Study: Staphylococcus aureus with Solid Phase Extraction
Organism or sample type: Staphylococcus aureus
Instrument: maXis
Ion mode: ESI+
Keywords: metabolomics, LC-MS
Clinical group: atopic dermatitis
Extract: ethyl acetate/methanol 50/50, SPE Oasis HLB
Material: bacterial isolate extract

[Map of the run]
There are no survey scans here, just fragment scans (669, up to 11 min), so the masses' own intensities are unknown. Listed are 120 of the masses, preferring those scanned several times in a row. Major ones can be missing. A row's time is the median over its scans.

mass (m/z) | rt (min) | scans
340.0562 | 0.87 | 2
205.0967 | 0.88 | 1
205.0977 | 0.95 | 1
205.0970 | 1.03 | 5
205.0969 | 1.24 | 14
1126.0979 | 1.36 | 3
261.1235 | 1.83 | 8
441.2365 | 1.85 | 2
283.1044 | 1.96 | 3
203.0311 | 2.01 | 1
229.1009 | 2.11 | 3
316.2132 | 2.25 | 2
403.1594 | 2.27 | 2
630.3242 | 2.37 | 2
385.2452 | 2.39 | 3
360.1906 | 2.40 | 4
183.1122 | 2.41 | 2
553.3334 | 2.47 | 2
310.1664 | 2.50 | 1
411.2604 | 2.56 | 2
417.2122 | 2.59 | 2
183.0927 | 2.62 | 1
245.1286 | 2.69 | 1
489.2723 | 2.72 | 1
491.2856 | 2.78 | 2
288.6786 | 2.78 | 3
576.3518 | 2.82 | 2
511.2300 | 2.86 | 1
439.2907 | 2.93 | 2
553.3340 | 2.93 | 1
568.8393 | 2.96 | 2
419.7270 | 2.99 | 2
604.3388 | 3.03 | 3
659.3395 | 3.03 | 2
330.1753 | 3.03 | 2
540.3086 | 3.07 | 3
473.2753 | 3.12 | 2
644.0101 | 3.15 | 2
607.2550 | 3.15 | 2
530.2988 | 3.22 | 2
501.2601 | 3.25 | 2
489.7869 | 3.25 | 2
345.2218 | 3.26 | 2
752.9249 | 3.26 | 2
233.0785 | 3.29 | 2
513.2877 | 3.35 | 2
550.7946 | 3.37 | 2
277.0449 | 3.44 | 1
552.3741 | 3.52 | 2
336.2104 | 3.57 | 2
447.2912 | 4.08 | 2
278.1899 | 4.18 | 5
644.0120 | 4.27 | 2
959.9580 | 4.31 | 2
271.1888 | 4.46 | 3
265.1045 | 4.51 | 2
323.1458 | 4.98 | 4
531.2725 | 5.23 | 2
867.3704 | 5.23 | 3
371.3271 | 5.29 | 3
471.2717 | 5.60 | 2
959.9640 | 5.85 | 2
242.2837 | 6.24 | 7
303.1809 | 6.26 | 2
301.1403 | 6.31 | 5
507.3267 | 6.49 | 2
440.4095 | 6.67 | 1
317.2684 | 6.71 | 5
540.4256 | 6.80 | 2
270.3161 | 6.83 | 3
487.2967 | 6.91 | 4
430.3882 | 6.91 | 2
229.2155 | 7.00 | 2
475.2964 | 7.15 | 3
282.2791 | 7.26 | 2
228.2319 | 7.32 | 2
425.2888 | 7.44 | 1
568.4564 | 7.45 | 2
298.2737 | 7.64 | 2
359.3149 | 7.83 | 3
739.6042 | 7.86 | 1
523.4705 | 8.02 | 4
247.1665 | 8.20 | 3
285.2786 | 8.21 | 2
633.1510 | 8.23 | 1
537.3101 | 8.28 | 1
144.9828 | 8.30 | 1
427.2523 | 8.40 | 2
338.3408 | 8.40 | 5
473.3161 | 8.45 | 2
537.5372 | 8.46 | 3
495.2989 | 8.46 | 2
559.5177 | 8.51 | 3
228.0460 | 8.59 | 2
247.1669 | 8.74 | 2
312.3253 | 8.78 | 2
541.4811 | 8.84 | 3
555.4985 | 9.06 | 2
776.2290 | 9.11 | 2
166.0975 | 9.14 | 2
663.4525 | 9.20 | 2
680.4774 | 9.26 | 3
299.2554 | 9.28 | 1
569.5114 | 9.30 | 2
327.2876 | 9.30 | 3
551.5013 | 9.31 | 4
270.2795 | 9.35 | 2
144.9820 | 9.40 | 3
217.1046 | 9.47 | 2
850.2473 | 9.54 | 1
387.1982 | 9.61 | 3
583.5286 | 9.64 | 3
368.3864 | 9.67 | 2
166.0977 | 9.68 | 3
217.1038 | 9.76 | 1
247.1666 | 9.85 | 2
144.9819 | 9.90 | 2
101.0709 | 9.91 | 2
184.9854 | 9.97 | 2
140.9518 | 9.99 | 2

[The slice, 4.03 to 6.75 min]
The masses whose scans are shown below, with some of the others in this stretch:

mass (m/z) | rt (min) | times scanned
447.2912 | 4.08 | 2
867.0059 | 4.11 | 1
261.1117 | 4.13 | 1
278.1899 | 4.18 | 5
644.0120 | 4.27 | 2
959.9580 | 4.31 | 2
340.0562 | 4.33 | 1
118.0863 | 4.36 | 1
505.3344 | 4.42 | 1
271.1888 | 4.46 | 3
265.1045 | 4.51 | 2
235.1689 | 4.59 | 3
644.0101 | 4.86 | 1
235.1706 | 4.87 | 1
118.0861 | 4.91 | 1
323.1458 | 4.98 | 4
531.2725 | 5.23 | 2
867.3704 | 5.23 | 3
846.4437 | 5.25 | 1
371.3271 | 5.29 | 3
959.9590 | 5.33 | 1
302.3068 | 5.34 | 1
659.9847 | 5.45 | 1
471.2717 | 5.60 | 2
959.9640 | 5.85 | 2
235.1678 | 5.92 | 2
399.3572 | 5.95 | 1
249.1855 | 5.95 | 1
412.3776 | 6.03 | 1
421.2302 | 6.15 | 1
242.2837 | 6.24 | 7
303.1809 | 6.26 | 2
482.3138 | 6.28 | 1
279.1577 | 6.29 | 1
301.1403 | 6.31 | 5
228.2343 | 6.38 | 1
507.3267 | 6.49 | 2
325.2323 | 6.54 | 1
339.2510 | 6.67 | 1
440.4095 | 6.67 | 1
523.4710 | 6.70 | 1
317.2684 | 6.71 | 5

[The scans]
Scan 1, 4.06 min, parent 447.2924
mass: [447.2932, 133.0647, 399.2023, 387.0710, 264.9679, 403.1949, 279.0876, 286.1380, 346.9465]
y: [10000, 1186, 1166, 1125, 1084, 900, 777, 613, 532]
Tentative composition C21H44NaO8+. This ion alone may not settle the call.

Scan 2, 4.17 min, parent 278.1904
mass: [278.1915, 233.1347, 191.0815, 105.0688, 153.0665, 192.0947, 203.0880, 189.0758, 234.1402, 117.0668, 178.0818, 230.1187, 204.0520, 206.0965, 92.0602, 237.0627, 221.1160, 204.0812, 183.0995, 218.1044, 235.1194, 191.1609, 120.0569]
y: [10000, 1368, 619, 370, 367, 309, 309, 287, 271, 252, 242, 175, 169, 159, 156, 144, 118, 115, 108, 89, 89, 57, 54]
Composition C20H24N+; not identified further.

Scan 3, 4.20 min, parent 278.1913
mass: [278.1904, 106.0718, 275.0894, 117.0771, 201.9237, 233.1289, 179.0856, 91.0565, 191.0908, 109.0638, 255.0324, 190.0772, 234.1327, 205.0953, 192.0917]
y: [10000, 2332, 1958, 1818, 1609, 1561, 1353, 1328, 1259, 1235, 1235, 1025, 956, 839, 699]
Composition C20H24N+; not identified further. This scan alone may not settle the call.

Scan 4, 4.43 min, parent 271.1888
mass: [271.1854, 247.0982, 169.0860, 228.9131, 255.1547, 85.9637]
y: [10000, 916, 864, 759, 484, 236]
Composition C13H28NaO4+; not identified further. This ion alone may not settle the call.

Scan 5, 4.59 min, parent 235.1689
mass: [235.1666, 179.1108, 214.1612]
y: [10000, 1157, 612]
Tentative composition C15H23O2+. This scan alone may not settle the call.

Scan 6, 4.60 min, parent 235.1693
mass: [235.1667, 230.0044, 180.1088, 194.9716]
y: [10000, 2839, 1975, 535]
Tentative composition C15H23O2+.

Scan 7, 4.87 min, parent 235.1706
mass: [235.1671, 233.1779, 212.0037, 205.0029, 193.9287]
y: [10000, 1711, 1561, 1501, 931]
Tentative composition C15H23O2+. This scan alone may not settle the call.

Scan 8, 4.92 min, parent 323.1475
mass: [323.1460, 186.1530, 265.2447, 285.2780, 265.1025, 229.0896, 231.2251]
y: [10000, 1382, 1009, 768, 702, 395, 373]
Tentative composition C15H24NaO6+. This scan alone may not settle the call.

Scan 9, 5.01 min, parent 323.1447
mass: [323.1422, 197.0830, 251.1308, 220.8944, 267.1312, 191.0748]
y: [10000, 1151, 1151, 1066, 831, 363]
Tentative composition C15H24NaO6+. This scan alone may not settle the call.

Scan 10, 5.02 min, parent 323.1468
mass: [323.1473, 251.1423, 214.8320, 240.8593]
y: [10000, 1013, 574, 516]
Tentative composition C15H24NaO6+. This scan alone may not settle the call.

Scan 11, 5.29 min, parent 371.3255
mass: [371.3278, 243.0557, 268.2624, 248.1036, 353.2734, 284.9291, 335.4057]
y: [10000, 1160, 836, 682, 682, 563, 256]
Tentative composition C21H43N2O3+. This scan alone may not settle the call.

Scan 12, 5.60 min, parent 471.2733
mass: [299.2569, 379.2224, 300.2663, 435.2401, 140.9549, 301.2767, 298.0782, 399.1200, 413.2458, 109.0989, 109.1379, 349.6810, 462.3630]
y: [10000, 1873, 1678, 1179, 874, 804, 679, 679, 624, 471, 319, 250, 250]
Likely the lipid LPG 15:0 (C21H43O9P, [M+H]+).
Peak assignments: 109.0989 = C8H13+ | 299.2569 = C18H35O3+ (C3H9O6P lost) | 379.2224 = C18H36O6P+ (C3H8O3 lost)

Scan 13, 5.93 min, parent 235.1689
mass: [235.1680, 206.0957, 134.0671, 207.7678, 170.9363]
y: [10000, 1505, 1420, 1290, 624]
Tentative composition C15H23O2+.

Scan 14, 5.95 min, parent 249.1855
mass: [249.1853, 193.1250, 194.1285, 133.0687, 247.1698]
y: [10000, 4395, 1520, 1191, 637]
Tentative composition C16H25O2+. This scan alone may not settle the call.

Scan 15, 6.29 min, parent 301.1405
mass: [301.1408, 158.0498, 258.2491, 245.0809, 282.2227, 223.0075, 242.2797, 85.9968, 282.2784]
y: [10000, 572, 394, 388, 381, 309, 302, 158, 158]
Tentative composition C16H22NaO4+. This scan alone may not settle the call.

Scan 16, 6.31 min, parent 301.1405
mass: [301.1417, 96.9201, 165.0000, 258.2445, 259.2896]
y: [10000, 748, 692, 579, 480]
Tentative composition C16H22NaO4+. This scan alone may not settle the call.

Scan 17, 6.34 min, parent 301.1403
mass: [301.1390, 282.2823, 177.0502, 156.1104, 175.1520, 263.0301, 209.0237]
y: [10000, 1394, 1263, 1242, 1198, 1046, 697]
Tentative composition C16H22NaO4+. This scan alone may not settle the call.

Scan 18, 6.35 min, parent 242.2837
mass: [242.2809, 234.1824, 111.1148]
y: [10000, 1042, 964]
Tentative composition C16H36N+. This scan alone may not settle the call.

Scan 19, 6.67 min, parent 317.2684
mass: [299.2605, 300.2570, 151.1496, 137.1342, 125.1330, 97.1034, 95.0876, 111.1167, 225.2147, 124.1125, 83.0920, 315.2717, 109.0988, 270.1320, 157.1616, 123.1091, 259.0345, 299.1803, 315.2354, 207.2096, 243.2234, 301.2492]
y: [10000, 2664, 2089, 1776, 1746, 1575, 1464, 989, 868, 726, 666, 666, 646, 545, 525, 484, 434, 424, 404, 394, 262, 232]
Composition C18H37O4+; not identified further. This scan alone may not settle the call.

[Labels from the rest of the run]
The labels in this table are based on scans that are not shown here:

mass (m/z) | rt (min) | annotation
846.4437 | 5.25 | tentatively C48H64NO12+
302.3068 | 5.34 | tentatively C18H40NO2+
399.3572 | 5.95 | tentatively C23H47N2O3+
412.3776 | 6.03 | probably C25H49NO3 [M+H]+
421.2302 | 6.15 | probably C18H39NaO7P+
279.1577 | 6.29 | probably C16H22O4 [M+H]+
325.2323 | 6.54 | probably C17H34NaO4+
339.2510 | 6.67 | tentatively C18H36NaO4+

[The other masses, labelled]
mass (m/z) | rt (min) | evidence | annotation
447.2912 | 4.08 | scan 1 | tentatively C21H44NaO8+
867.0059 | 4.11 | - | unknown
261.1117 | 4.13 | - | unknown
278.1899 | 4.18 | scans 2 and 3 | probably C20H24N+
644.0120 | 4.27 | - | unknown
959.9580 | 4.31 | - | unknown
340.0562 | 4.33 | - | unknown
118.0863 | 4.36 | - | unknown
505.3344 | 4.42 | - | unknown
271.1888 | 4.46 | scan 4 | probably C13H28NaO4+
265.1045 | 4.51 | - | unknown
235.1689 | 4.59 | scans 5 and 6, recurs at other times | tentatively C15H23O2+ (perhaps background, or a peak's tail)
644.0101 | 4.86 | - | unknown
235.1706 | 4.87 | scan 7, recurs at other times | tentatively C15H23O2+ (perhaps background, or a peak's tail)
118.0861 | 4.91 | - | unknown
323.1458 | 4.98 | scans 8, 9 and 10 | tentatively C15H24NaO6+
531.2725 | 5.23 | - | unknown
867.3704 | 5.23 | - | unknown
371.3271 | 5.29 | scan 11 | tentatively C21H43N2O3+
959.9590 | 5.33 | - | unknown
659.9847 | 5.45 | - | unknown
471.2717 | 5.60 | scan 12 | likely LPG 15:0, C21H43O9P [M+H]+
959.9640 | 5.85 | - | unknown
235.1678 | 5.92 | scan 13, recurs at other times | tentatively C15H23O2+ (perhaps background, or a peak's tail)
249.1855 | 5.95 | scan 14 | tentatively C16H25O2+
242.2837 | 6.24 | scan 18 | tentatively C16H36N+
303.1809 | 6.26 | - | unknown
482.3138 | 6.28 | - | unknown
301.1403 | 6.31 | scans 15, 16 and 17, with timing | probably [M+Na]+ of the molecule that gives 279.1577 (C16H22O4)
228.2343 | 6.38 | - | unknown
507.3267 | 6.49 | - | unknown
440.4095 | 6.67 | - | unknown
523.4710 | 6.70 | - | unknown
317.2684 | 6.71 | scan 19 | probably C18H37O4+

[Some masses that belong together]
- At 6.29 min, 2 masses probably come from one molecule, C16H22O4: 279.1577 [M+H]+ and 301.1403 [M+Na]+.